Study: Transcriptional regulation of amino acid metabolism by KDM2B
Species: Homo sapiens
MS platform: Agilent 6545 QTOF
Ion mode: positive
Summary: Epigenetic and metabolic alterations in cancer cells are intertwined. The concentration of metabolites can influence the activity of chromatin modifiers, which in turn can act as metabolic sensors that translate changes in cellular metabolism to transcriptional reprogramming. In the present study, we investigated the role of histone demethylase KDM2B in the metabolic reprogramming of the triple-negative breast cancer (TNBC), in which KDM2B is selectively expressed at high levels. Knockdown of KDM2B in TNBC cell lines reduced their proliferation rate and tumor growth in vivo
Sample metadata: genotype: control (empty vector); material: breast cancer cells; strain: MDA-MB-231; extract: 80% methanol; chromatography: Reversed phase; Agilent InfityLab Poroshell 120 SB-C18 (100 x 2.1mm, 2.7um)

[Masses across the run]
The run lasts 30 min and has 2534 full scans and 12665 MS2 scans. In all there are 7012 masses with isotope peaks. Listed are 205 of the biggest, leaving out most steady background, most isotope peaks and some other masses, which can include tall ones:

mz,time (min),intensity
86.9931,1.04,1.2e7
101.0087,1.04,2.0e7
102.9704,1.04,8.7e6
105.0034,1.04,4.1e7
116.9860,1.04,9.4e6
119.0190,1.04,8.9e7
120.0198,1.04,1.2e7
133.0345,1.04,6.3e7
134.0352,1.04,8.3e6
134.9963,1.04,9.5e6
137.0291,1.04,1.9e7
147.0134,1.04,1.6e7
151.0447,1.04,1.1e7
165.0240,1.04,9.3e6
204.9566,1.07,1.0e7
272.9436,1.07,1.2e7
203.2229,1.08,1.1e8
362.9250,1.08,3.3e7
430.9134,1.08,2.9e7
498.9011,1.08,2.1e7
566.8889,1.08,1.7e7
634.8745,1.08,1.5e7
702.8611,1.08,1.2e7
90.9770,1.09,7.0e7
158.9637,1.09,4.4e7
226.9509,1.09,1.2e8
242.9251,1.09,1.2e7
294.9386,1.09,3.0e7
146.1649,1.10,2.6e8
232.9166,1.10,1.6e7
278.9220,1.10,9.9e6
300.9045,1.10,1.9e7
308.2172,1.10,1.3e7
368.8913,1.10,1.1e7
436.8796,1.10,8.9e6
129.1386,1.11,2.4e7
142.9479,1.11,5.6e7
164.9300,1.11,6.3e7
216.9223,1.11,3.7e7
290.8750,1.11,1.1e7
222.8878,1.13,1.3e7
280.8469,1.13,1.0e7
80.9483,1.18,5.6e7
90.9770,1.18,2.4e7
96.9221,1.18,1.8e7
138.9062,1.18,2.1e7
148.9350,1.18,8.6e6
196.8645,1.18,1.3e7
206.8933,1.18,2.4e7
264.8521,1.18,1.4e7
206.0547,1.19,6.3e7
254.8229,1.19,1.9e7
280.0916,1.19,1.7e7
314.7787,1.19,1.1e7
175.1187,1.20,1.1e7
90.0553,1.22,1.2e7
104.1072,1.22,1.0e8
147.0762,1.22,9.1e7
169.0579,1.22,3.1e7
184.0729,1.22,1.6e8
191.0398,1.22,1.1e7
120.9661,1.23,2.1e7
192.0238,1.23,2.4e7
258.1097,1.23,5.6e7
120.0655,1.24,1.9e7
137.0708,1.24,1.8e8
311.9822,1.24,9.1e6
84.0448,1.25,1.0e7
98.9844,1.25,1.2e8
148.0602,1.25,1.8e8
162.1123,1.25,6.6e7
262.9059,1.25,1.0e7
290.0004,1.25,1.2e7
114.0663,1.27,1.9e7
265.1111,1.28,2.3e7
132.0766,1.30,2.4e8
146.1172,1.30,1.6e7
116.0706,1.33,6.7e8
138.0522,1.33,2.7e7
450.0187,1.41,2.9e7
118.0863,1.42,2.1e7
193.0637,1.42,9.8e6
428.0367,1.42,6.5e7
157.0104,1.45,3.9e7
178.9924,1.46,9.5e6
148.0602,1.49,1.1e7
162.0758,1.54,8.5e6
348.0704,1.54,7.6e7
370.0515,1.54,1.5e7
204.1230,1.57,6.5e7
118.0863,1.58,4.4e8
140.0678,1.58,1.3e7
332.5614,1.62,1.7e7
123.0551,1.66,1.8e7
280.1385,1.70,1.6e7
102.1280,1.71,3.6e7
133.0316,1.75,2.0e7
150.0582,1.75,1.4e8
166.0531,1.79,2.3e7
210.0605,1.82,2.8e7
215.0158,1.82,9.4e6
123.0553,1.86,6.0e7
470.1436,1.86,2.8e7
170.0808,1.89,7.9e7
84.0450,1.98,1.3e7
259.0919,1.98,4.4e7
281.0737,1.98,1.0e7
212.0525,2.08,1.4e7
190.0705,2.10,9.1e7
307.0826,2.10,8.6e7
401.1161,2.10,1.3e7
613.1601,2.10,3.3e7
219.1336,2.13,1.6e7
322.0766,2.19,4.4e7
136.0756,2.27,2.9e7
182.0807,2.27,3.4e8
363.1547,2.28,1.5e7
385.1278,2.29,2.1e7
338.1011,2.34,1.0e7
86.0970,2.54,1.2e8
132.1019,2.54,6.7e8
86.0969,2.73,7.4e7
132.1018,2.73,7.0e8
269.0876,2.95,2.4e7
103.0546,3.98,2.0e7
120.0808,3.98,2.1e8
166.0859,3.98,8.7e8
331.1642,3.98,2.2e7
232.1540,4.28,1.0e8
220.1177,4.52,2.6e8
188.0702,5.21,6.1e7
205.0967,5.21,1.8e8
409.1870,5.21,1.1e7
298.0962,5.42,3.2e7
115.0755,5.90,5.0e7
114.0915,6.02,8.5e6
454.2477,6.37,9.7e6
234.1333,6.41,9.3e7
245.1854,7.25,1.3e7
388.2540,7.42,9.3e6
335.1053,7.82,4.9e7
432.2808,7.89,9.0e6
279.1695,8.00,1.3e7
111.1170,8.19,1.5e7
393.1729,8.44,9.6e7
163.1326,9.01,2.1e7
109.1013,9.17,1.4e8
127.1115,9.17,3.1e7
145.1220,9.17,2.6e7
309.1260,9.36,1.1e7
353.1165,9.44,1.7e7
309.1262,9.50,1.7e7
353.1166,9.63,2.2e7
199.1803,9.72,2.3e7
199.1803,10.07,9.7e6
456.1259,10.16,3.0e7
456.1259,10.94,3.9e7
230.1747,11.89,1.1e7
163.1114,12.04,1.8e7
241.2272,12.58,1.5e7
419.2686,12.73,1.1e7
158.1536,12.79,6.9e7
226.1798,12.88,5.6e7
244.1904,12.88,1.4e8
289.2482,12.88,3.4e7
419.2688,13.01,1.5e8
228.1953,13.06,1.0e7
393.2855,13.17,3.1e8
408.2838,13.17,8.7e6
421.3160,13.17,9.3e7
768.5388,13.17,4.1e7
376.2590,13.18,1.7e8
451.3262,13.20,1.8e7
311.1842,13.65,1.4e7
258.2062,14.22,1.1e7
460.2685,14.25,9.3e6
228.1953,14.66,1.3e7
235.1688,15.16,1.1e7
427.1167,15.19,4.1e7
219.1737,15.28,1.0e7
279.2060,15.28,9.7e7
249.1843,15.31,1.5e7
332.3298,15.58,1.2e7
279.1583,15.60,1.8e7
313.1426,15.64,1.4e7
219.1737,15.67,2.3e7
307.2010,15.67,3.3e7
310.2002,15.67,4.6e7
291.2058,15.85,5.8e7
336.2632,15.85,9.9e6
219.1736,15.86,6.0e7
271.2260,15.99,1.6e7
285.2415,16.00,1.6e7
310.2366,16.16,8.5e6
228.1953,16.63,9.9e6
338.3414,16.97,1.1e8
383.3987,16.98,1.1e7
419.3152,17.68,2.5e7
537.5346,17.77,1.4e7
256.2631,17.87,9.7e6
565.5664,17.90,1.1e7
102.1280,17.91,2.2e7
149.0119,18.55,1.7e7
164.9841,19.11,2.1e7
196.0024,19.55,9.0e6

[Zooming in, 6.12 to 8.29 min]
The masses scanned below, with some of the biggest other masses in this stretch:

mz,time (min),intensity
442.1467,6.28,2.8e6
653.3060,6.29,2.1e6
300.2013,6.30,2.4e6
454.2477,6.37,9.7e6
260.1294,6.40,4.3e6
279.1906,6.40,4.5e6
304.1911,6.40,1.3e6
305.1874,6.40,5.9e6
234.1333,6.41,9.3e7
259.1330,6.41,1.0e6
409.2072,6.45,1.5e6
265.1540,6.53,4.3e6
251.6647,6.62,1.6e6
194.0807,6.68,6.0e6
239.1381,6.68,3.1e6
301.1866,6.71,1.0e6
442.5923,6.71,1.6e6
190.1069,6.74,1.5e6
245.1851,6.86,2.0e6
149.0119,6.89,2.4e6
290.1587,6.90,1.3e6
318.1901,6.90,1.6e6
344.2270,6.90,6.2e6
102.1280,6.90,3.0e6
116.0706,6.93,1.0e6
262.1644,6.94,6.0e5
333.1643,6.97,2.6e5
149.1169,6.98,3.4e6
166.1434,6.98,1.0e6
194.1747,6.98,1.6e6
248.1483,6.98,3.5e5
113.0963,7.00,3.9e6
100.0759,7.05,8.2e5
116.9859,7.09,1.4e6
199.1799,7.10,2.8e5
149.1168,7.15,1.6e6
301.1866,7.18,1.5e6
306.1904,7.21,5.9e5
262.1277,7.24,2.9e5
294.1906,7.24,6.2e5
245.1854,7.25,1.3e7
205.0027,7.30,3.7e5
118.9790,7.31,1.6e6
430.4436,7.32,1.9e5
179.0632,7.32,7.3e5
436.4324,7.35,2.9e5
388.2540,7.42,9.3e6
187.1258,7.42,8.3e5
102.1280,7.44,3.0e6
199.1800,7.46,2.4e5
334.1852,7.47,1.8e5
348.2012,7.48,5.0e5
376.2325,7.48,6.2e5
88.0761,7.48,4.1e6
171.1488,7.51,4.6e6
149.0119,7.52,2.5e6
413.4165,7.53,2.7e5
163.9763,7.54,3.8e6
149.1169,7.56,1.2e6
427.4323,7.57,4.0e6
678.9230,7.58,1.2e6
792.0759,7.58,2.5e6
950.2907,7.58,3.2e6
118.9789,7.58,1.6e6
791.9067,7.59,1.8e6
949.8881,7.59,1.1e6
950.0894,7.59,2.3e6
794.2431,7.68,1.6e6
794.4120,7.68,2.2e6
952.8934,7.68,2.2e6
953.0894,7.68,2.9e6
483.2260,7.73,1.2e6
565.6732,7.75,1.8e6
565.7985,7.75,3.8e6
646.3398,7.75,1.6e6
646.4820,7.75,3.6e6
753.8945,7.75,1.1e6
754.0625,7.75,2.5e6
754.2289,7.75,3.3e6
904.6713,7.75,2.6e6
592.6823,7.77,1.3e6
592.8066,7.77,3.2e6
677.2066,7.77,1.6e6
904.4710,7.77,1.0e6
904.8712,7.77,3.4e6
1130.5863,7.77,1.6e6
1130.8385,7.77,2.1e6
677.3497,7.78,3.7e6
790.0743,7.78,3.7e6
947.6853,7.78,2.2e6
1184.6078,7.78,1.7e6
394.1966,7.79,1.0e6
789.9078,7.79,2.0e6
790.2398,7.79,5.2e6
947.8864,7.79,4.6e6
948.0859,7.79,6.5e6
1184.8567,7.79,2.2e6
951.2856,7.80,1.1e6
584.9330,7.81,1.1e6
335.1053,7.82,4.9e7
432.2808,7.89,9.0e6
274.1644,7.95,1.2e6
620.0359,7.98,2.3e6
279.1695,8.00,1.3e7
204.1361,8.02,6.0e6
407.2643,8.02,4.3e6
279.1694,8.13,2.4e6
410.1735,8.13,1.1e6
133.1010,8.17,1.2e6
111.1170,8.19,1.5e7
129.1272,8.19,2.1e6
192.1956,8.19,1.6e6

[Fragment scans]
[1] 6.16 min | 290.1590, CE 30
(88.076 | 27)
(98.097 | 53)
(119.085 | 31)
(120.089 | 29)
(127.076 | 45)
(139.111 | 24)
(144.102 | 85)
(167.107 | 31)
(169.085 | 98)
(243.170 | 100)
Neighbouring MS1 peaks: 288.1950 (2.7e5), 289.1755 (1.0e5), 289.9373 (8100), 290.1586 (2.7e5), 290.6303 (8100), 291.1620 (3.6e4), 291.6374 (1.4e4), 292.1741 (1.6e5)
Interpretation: Composition C13H24NO6+; not identified further.
Fragment ions:
m/z 167.107 C10H15O2+ (loss of C3H9NO4)
m/z 139.111 C9H15O+ (loss of C4H9NO5)
m/z 127.076 C7H11O2+ (loss of C6H13NO4)
m/z 119.085 C9H11+

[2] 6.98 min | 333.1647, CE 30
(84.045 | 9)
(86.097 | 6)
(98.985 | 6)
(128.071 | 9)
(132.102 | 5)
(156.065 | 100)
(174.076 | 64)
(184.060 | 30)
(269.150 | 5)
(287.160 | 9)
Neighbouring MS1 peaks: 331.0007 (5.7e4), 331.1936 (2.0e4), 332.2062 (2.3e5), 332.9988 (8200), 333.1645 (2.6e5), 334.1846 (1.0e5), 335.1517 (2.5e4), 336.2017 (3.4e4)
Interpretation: C14H25N2O7+; most likely C14H24N2O7 as [M+H]+. No structure assigned.

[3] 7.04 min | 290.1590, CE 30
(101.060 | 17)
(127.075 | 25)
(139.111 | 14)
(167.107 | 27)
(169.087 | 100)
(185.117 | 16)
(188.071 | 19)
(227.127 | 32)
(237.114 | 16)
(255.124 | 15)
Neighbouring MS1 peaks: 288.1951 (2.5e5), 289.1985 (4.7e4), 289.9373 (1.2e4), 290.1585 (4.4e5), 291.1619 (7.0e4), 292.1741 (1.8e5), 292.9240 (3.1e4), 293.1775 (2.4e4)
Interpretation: C13H24NO6+; most likely C13H20O6 as [M+NH4]+. No structure assigned.
Candidates for C13H20O6 [M+NH4]+, with the chance of each:
6,8-dioxotridecanedioic acid, O=C(O)CCCCC(=O)CC(=O)CCCCC(=O)O 0.05
CCC1CC(=O)OC(C)CC(=O)OC(C)CC(=O)O1 0.03
CC(C)(CC(=O)CC(=O)CC(C)(C)C(=O)O)C(=O)O (in silico) 0.03
none of these 0.89
Fragment ions:
m/z 255.124 C13H19O5+ (loss of H2O + NH3)
m/z 237.114 C13H17O4+ (loss of 2 H2O + NH3)
m/z 188.071 C11H10NO2+
m/z 169.087 C9H13O3+ (loss of C4H11NO3)
m/z 167.107 C10H15O2+ (loss of C3H9NO4)
m/z 139.111 C9H15O+ (loss of C4H9NO5)
m/z 127.075 C7H11O2+ (loss of C6H13NO4)
m/z 101.060 C5H9O2+ (loss of C8H15NO4)

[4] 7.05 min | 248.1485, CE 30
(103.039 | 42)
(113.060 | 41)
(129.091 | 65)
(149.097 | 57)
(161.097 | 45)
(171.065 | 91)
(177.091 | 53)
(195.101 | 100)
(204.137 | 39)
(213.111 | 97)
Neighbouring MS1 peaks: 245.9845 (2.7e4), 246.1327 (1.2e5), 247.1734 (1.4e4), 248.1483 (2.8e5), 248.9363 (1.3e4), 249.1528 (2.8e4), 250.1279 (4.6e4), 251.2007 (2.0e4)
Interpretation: C11H22NO5+; most likely C11H18O5 as [M+NH4]+. No structure assigned.

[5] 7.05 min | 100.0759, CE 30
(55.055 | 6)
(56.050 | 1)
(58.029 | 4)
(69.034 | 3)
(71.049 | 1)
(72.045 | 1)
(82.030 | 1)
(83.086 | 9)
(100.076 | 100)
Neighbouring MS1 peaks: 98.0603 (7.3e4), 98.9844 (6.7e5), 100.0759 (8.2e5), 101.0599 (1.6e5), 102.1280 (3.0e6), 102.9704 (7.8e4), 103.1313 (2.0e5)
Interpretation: Precursor loses C2H4 to 72.045, CH5N to 69.034, C3H6 to 58.029, CH3NO to 55.055. By mass alone: 71.049 C4H7O+.

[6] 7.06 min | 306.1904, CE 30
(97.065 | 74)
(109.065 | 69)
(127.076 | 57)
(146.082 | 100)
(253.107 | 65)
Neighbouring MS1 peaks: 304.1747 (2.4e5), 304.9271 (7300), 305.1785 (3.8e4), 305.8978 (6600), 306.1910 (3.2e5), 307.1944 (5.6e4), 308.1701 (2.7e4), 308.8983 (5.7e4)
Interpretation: Ion formula probably C14H28NO6+.
Candidates for C14H24O6 [M+NH4]+, with the chance of each:
OCC1CCCCC12OOC1(CCCCC1CO)OO2 0.07
CC(CCC=CC(=O)O)OC1OC(C)C(C)C(O)C1O 0.04
COC(=O)C=CCCC(C)OC1OC(C)C(O)CC1O (in silico) 0.04
none of these 0.85
Fragment ions:
m/z 146.082 C6H12NO3+ (loss of C8H16O3)
m/z 127.076 C7H11O2+ (loss of C7H17NO4)
m/z 109.065 C7H9O+
m/z 97.065 C6H9O+

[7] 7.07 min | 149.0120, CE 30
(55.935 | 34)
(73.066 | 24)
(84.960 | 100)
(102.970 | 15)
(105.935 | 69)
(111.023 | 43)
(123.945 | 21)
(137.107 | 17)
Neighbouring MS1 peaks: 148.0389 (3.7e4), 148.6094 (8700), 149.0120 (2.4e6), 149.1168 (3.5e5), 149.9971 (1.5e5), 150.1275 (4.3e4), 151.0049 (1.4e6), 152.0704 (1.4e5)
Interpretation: Likely inorganic or metal-containing ion.

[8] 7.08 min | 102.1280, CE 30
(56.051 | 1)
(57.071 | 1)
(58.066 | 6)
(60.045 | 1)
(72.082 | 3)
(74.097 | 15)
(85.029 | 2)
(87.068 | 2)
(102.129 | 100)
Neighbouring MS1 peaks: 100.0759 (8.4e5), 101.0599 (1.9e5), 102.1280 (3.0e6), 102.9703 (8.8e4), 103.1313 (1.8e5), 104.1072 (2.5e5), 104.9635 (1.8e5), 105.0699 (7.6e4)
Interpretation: Precursor loses C2H4 to 74.097. By mass alone: 74.097 C4H12N+.

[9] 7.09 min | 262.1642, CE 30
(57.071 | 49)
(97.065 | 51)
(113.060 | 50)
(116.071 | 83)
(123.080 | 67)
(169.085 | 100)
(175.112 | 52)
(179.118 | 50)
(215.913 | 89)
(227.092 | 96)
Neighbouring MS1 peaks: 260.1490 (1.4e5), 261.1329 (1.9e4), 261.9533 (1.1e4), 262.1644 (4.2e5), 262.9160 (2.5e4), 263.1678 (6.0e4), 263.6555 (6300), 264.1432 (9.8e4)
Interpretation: Ion formula probably C12H24NO5+. This scan alone may not settle the call.

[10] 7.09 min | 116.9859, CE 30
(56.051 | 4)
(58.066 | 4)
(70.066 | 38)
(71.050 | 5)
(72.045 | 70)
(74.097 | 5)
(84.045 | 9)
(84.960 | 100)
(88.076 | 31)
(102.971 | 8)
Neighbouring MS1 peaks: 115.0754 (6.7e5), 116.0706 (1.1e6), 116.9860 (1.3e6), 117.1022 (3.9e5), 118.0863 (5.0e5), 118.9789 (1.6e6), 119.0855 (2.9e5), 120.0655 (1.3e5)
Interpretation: Precursor loses CH4O to 84.960.

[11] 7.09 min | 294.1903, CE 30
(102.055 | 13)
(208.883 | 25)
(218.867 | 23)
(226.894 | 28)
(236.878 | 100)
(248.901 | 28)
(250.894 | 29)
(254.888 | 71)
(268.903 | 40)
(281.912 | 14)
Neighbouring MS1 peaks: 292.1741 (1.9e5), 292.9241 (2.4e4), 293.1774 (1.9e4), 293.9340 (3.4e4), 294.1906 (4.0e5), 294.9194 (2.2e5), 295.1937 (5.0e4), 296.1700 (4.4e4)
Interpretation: Likely inorganic or metal-containing ion.

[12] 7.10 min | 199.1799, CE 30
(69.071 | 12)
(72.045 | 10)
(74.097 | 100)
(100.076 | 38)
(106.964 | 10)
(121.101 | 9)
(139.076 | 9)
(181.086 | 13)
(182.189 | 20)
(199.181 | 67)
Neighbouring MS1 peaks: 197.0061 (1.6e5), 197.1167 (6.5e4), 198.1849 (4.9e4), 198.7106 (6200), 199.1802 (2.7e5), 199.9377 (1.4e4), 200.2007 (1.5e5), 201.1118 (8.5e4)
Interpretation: C11H23N2O+; most likely C11H22N2O as [M+H]+. No structure assigned.
Candidates for C11H22N2O [M+H]+, with the chance of each:
3-cyclohexyl-1,1-diethylurea, CCN(CC)C(=O)NC1CCCCC1 0.42
3-(cyclopentylmethyl)-1,1-diethylurea, CCN(CC)C(=O)NCC1CCCC1 0.06
none of these 0.52
Fragment ions:
m/z 199.181 C11H23N2O+ precursor
m/z 121.101 C9H13+
m/z 100.076 C5H10NO+ (loss of C6H13N)
m/z 74.097 C4H12N+ (loss of C7H11NO)
m/z 72.045 C3H6NO+ (loss of C8H17N)
m/z 69.071 C5H9+ (loss of C6H14N2O)

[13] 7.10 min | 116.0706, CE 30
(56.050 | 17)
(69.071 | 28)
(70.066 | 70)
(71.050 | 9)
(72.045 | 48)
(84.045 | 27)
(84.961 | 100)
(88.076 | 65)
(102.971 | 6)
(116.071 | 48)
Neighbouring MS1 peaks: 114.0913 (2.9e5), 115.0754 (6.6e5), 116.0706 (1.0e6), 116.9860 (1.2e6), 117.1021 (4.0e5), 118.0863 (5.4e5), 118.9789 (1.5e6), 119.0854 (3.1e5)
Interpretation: C5H10NO2+; most likely C5H9NO2 as [M+H]+. No structure assigned.
Fragment ions:
m/z 116.071 C5H10NO2+ precursor
m/z 88.076 C4H10NO+ (loss of CO)
m/z 84.045 C4H6NO+ (loss of CH4O)
m/z 72.045 C3H6NO+ (loss of C2H4O)
m/z 71.050 C4H7O+ (loss of CH3NO)
m/z 70.066 C4H8N+ (loss of CH2O2)
m/z 56.050 C3H6N+ (loss of C2H4O2)

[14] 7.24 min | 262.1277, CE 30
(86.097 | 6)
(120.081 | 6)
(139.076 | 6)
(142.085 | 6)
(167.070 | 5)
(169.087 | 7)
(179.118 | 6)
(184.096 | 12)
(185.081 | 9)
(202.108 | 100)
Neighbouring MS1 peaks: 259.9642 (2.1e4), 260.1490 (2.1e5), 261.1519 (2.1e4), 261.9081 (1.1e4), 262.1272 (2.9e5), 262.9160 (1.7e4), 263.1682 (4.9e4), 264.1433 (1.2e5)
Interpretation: C11H20NO6+; most likely C11H19NO6 as [M+H]+. No structure assigned. Likely class: Carboxylic acids and derivatives.
Fragment ions:
m/z 202.108 C9H16NO4+ (loss of C2H4O2)
m/z 185.081 C9H13O4+ (loss of C2H7NO2)
m/z 169.087 C9H13O3+ (loss of C2H7NO3)
m/z 167.070 C9H11O3+
m/z 139.076 C8H11O2+ (loss of C3H9NO4)
m/z 120.081 C8H10N+
m/z 86.097 C5H12N+ (loss of C6H8O6)

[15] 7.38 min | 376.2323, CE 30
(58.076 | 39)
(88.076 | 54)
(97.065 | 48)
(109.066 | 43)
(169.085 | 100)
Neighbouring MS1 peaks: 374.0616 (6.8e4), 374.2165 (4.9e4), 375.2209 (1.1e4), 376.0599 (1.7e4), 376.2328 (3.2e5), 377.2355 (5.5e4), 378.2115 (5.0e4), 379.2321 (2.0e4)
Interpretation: Ion formula probably C18H34NO7+. This scan alone may not settle the call.
Candidates for C18H33NO7 [M+H]+, with the chance of each:
CCCCCCCC1OCC(O)C(C(O)C(O)C(=O)N2CCOCC2)O1 0.20
CCCCCCC1(C)OCC(O)C(C(O)C(O)C(=O)N2CCOCC2)O1 0.07
CC(C)(C)OC(=O)CCOCCN(CCOCC=O)C(=O)OC(C)(C)C 0.04
none of these 0.69
Fragment ions:
m/z 109.066 C7H9O+
m/z 97.065 C6H9O+
m/z 88.076 C4H10NO+

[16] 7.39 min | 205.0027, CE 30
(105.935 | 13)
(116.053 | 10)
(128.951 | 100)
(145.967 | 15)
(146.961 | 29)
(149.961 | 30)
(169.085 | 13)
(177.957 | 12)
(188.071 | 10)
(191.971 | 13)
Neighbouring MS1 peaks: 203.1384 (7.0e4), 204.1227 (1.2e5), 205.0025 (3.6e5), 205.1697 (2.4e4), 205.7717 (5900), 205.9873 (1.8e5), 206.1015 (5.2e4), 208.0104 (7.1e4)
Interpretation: Likely inorganic or metal-containing ion.

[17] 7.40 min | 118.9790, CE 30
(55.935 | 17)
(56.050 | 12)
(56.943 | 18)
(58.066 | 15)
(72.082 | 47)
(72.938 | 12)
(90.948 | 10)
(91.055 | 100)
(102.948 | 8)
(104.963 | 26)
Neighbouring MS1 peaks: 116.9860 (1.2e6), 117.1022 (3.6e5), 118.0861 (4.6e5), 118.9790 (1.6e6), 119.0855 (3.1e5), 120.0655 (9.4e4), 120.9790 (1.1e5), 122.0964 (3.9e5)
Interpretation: Likely inorganic or metal-containing ion. This scan alone may not settle the call.

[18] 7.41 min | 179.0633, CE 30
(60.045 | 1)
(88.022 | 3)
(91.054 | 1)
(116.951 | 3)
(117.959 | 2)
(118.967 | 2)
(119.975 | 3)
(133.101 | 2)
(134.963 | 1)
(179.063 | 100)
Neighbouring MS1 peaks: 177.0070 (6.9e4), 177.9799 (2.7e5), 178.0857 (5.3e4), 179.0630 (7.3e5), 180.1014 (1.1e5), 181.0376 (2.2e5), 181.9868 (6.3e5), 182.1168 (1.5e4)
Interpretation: Likely inorganic or metal-containing ion. This scan alone may not settle the call.

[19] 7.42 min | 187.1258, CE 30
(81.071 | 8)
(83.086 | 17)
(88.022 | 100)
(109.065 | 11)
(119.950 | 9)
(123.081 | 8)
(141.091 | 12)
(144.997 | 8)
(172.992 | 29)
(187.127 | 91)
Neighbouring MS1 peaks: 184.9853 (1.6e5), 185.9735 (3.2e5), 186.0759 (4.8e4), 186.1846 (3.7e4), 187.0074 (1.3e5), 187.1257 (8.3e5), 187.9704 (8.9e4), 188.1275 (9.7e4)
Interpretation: C9H19N2S+; most likely C9H18N2S as [M+H]+. No structure assigned.
Candidates for C9H18N2S [M+H]+, with the chance of each:
3-cyclohexyl-1,1-dimethylthiourea, CN(C)C(=S)NC1CCCCC1 0.45
none of these 0.55
Fragment ions:
m/z 187.127 C9H19N2S+ precursor
m/z 88.022 C3H6NS+ (loss of C6H13N)
m/z 83.086 C6H11+ (loss of C3H8N2S)
m/z 81.071 C6H9+ (loss of C3H10N2S)

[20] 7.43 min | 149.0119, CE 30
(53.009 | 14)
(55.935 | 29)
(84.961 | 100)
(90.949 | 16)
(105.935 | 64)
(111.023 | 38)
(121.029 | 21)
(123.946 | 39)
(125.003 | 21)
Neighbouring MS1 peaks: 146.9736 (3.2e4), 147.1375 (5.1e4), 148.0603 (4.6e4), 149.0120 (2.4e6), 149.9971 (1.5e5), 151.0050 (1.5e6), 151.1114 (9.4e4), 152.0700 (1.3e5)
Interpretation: Likely inorganic or metal-containing ion.

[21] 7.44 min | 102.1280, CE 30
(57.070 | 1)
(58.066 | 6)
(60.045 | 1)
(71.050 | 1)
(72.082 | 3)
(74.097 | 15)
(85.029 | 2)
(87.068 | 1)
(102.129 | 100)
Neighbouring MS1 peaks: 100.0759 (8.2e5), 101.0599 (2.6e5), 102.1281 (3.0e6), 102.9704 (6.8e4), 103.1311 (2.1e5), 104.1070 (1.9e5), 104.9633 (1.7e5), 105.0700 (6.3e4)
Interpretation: [M+H]+ of C6H15N, probably Triethylamine, CCN(CC)CC.
Candidates for C6H15N [M+H]+, with the chance of each:
Triethylamine, CCN(CC)CC 0.76
none of these 0.24
Fragment ions:
m/z 102.129 C6H16N+ precursor
m/z 74.097 C4H12N+ (loss of C2H4)
m/z 72.082 C4H10N+ (loss of C2H6)
m/z 58.066 C3H8N+ (loss of C3H8)
m/z 57.070 C4H9+ (loss of C2H7N)

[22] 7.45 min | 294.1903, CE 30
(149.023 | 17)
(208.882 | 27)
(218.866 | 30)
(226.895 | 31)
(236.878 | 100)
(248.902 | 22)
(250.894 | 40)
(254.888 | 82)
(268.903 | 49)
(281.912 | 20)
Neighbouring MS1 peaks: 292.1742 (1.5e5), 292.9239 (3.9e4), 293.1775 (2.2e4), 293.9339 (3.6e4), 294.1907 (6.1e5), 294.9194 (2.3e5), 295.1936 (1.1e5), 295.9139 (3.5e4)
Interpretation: Likely inorganic or metal-containing ion.

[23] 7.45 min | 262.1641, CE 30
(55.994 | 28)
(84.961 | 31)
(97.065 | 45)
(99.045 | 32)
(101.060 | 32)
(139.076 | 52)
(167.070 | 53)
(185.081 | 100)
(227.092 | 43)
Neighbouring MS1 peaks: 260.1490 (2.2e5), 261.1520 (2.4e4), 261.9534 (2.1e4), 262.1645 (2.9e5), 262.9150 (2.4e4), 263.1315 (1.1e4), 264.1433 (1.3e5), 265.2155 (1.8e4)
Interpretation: Ion formula probably C12H24NO5+.
Fragment ions:
m/z 185.081 C9H13O4+
m/z 167.070 C9H11O3+
m/z 139.076 C8H11O2+
m/z 101.060 C5H9O2+ (loss of C7H15NO3)
m/z 99.045 C5H7O2+ (loss of C7H17NO3)
m/z 97.065 C6H9O+ (loss of C6H15NO4)

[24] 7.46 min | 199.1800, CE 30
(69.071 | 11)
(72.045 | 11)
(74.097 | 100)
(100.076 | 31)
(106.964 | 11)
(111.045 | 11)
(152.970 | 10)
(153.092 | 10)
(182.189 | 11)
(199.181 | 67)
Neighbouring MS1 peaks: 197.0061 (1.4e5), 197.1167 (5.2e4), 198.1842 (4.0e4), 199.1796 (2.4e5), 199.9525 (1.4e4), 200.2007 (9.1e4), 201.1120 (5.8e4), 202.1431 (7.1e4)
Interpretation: C11H23N2O+; most likely C11H22N2O as [M+H]+. No structure assigned.
Candidates for C11H22N2O [M+H]+, with the chance of each:
3-cyclohexyl-1,1-diethylurea, CCN(CC)C(=O)NC1CCCCC1 0.42
3-(cyclopentylmethyl)-1,1-diethylurea, CCN(CC)C(=O)NCC1CCCC1 0.06
none of these 0.52
Fragment ions:
m/z 199.181 C11H23N2O+ precursor
m/z 100.076 C5H10NO+ (loss of C6H13N)
m/z 74.097 C4H12N+ (loss of C7H11NO)
m/z 72.045 C3H6NO+ (loss of C8H17N)
m/z 69.071 C5H9+ (loss of C6H14N2O)

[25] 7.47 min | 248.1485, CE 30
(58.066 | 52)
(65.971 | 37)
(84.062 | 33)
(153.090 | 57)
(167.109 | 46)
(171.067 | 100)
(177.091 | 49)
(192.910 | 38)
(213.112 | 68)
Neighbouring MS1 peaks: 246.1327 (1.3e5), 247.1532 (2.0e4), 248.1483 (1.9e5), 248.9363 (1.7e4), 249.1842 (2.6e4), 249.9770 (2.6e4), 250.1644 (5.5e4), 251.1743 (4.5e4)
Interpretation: Ion formula probably C11H22NO5+.

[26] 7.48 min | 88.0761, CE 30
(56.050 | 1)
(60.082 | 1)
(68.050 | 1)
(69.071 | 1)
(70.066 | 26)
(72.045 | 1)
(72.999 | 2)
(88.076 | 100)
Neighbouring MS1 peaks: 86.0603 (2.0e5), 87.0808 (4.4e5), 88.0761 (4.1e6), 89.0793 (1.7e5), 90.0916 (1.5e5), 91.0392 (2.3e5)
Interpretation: Composition C4H10NO+; not identified further.
Candidates, with the chance of each:
Diethanolamine, OCCNCCO as [M+H-H2O]+ 0.28
1,2-dimethylaziridin-2-ol, CN1CC1(C)O as [M+H]+ 0.05
2-(1-Aziridinyl)ethanol, OCCN1CC1 as [M+H]+ 0.04
none of these 0.63
Fragment ions:
m/z 88.076 C4H10NO+ precursor
m/z 70.066 C4H8N+ (loss of H2O)
m/z 56.050 C3H6N+ (loss of CH4O)

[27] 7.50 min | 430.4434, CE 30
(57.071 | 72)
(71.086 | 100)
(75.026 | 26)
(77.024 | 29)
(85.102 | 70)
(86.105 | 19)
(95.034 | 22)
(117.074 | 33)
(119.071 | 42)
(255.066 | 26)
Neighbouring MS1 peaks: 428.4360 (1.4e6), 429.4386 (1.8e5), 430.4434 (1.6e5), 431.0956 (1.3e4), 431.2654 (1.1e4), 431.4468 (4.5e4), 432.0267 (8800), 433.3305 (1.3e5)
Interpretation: By mass alone: 119.071 C5H11O3+, 85.102 C6H13+, 77.024 C2H5O3+, 71.086 C5H11+.

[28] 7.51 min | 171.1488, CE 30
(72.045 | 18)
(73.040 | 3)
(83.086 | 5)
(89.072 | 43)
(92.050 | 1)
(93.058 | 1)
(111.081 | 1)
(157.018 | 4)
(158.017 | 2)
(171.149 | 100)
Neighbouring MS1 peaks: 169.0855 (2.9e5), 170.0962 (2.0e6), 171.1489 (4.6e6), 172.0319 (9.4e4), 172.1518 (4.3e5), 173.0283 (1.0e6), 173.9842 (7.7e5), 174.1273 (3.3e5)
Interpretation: Tentatively 3-Cyclohexyl-1,1-dimethylurea, CN(C)C(=O)NC1CCCCC1 (C9H18N2O, [M+H]+).
Candidates for C9H18N2O [M+H]+, with the chance of each:
3-Cyclohexyl-1,1-dimethylurea, CN(C)C(=O)NC1CCCCC1 0.65
none of these 0.35
Fragment ions:
m/z 171.149 C9H19N2O+ precursor
m/z 89.072 C3H9N2O+ (loss of C6H10)
m/z 83.086 C6H11+ (loss of C3H8N2O)
m/z 73.040 C2H5N2O+ (loss of C7H14)
m/z 72.045 C3H6NO+ (loss of C6H13N)

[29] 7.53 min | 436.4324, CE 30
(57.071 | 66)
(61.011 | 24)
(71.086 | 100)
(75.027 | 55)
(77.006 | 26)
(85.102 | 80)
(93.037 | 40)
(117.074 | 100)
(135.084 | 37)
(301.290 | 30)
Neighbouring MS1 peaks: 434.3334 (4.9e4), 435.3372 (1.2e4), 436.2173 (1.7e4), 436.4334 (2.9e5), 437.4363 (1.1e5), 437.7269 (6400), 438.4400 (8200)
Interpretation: By mass alone: 85.102 C6H13+.

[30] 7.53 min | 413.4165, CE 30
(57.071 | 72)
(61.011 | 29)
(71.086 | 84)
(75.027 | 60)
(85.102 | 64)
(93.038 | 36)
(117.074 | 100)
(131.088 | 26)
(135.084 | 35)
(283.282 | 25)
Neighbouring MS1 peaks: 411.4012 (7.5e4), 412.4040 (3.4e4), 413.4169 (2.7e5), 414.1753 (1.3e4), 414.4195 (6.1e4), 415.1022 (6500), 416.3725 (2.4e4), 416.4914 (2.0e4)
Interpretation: By mass alone: 85.102 C6H13+.

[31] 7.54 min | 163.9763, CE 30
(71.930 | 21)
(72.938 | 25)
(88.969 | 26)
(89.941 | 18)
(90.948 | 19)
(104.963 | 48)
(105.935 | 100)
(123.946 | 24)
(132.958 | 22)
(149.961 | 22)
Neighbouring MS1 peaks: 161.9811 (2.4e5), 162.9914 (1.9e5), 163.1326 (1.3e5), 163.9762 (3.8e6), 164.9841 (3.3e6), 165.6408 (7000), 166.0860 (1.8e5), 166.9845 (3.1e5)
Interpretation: Likely inorganic or metal-containing ion.

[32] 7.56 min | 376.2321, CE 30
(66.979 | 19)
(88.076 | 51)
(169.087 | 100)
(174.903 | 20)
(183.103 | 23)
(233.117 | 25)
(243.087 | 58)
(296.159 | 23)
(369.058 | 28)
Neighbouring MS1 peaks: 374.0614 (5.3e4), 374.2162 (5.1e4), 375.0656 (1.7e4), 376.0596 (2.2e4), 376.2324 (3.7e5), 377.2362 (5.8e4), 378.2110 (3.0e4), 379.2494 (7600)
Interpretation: By mass alone: 169.087 C9H13O3+, 88.076 C4H10NO+.

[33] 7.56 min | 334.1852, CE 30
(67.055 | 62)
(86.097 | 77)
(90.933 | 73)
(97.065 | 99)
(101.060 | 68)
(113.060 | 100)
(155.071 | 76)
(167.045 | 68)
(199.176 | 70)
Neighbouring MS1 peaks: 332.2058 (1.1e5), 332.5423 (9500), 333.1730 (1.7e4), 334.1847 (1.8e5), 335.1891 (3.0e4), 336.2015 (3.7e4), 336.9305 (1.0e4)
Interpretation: Ion formula probably C15H28NO7+.
Fragment ions:
m/z 155.071 C8H11O3+ (loss of C7H17NO4)
m/z 113.060 C6H9O2+
m/z 101.060 C5H9O2+
m/z 97.065 C6H9O+
m/z 86.097 C5H12N+
m/z 67.055 C5H7+

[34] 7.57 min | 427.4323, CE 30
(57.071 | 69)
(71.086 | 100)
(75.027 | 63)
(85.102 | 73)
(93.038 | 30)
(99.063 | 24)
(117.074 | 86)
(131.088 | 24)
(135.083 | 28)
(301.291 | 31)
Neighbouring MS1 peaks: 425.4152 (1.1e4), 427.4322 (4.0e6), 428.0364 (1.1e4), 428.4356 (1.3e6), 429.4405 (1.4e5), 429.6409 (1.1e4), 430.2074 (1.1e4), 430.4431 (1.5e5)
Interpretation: By mass alone: 85.102 C6H13+.

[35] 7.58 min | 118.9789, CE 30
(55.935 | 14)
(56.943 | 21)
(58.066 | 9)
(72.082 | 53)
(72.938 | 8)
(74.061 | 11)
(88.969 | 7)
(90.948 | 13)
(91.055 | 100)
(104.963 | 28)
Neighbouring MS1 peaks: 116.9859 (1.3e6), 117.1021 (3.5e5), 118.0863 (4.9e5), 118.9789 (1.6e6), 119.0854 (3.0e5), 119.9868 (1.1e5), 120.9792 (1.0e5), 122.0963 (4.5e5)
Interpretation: Likely inorganic or metal-containing ion. This scan alone may not settle the call.

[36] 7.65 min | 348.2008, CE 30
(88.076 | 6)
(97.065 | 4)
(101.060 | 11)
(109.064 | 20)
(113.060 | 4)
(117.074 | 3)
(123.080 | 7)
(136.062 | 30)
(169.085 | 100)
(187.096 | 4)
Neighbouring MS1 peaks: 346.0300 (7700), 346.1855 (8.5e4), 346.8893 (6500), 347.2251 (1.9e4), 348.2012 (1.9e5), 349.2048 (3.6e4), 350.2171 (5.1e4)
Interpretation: Composition C16H30NO7+; not identified further. This scan alone may not settle the call.

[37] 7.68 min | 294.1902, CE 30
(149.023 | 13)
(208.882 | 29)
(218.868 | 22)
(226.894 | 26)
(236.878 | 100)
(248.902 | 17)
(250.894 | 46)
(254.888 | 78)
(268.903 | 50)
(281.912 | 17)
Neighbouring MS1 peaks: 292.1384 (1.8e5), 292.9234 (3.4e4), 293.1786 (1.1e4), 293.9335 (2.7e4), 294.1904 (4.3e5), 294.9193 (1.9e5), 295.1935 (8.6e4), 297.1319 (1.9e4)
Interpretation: Likely inorganic or metal-containing ion.

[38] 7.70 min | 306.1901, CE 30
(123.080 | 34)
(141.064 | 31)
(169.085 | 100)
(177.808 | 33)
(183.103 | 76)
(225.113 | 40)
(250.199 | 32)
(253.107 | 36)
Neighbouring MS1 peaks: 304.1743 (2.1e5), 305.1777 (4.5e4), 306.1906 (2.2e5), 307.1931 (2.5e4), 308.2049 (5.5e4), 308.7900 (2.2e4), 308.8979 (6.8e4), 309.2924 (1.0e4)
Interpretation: Ion formula probably C14H28NO6+. This ion alone may not settle the call. Much of the strong signal is not assigned to this ion.

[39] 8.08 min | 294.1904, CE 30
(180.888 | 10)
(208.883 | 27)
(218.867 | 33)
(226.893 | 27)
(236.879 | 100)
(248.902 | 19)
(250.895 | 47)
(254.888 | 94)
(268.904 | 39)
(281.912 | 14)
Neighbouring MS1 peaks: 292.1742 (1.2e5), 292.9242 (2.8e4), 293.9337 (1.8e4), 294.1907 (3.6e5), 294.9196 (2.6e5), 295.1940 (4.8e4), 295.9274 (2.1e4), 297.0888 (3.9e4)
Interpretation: Likely inorganic or metal-containing ion.

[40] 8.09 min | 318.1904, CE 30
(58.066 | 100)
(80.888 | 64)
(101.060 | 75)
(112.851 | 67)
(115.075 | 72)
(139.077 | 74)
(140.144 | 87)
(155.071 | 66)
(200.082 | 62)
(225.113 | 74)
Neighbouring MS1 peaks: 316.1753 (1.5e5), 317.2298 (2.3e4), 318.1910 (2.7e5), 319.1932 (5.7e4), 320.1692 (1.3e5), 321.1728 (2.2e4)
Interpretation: Ion formula probably C15H28NO6+.
Fragment ions:
m/z 225.113 C12H17O4+
m/z 155.071 C8H11O3+ (loss of C7H17NO3)
m/z 140.144 C9H18N+ (loss of C6H10O6)
m/z 115.075 C6H11O2+
m/z 101.060 C5H9O2+
m/z 58.066 C3H8N+

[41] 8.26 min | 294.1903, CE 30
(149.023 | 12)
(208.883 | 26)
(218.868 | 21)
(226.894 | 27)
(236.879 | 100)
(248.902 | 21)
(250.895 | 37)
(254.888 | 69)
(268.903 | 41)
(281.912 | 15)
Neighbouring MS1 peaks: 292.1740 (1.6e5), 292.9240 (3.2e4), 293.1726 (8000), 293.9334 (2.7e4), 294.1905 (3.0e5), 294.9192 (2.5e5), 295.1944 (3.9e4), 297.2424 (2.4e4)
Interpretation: Likely inorganic or metal-containing ion.

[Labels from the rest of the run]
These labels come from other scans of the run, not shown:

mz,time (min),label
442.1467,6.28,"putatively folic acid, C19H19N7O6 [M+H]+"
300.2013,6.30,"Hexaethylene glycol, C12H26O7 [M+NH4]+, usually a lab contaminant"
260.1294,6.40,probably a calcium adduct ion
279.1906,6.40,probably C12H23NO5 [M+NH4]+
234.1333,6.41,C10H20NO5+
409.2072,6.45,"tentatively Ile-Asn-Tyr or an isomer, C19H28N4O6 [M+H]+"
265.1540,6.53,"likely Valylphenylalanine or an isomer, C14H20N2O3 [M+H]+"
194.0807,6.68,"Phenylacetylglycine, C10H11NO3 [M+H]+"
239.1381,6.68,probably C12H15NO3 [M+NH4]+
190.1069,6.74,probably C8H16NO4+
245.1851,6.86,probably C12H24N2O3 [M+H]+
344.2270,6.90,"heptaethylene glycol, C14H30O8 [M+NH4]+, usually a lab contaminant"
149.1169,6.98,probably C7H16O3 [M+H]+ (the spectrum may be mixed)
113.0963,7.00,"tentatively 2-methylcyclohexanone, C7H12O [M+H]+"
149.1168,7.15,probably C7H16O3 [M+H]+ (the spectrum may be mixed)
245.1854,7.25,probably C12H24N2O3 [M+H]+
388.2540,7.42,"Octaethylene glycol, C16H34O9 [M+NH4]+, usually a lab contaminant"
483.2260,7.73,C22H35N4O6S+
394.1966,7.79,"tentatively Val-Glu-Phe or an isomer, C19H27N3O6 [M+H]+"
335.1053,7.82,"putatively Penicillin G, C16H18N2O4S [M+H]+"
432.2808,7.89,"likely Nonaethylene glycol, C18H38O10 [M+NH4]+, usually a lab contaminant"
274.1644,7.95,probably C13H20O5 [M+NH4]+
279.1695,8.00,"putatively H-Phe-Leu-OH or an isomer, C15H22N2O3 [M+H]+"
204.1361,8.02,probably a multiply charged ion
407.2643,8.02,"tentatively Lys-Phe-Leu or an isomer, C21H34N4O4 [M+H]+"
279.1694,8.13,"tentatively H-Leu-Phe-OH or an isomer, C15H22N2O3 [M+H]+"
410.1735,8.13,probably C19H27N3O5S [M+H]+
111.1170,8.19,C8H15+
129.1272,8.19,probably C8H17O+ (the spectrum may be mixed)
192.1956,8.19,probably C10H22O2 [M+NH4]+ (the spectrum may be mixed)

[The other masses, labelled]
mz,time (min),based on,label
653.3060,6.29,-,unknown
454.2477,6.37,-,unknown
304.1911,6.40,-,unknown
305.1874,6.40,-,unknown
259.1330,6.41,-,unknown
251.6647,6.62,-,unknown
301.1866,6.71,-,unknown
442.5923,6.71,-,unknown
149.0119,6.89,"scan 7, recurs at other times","probably an inorganic or metal-containing ion (perhaps background, or a peak's tail)"
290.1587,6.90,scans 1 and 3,probably C13H20O6 [M+NH4]+
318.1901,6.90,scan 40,tentatively C15H28NO6+
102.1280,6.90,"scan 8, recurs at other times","unknown (perhaps background, or a peak's tail)"
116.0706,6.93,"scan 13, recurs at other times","probably C5H9NO2 [M+H]+ (perhaps background, or a peak's tail)"
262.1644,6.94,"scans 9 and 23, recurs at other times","tentatively C12H24NO5+ (perhaps background, or a peak's tail)"
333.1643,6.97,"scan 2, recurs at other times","probably C14H24N2O7 [M+H]+ (perhaps background, or a peak's tail)"
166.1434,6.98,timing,probably [M+NH4]+ of the molecule that gives 149.1169 (C7H16O3)
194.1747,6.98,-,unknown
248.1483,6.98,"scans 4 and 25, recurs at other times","probably C11H18O5 [M+NH4]+ (perhaps background, or a peak's tail)"
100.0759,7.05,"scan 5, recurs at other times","unknown (perhaps background, or a peak's tail)"
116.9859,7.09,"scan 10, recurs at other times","unknown (perhaps background, or a peak's tail)"
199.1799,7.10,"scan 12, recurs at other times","probably C11H22N2O [M+H]+ (perhaps background, or a peak's tail)"
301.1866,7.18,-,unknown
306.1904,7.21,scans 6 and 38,tentatively C14H28NO6+
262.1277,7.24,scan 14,probably C11H19NO6 [M+H]+
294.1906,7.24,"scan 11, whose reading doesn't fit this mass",unknown
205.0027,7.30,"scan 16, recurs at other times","probably an inorganic or metal-containing ion (perhaps background, or a peak's tail)"
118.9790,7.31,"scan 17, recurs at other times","probably an inorganic or metal-containing ion (perhaps background, or a peak's tail)"
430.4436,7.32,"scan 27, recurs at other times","unknown (perhaps background, or a peak's tail)"
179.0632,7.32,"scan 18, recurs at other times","probably an inorganic or metal-containing ion (perhaps background, or a peak's tail)"
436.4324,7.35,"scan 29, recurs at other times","unknown (perhaps background, or a peak's tail)"
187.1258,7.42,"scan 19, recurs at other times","probably C9H18N2S [M+H]+ (perhaps background, or a peak's tail)"
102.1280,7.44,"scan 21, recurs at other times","likely Triethylamine, C6H15N [M+H]+, usually a lab contaminant (perhaps background, or a peak's tail)"
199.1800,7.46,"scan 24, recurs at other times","probably C11H22N2O [M+H]+ (perhaps background, or a peak's tail)"
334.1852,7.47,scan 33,tentatively C15H28NO7+
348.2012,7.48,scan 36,probably C16H30NO7+
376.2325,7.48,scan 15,tentatively C18H34NO7+
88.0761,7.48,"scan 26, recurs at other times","C4H10NO+ (perhaps background, or a peak's tail)"
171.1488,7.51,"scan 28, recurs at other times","tentatively 3-Cyclohexyl-1,1-dimethylurea, C9H18N2O [M+H]+ (perhaps background, or a peak's tail)"
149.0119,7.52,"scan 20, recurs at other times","probably an inorganic or metal-containing ion (perhaps background, or a peak's tail)"
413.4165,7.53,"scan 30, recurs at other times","unknown (perhaps background, or a peak's tail)"
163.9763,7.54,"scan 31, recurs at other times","probably an inorganic or metal-containing ion (perhaps background, or a peak's tail)"
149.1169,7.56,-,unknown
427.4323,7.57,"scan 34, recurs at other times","unknown (perhaps background, or a peak's tail)"
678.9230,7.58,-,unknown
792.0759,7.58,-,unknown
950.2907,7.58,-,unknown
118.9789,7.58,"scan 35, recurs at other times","probably an inorganic or metal-containing ion (perhaps background, or a peak's tail)"
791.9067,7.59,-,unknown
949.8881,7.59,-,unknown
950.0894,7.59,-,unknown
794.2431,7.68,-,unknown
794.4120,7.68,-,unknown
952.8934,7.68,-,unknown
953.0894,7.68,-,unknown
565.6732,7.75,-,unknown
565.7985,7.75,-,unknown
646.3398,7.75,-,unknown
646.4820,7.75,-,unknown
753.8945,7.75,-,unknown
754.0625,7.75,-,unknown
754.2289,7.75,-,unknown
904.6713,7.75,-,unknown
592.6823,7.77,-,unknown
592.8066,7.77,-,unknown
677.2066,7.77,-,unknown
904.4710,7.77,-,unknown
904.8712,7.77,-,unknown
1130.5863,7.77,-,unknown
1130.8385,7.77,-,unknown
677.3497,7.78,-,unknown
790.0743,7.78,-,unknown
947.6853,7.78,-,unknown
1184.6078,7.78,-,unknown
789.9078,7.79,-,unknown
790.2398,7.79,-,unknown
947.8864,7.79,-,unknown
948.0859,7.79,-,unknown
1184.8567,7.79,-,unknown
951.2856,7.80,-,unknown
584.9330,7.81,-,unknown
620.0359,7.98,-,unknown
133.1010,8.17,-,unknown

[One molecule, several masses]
- At 6.98 min, 2 masses probably come from one molecule, C7H16O3: 149.1169 [M+H]+ and 166.1434 [M+NH4]+.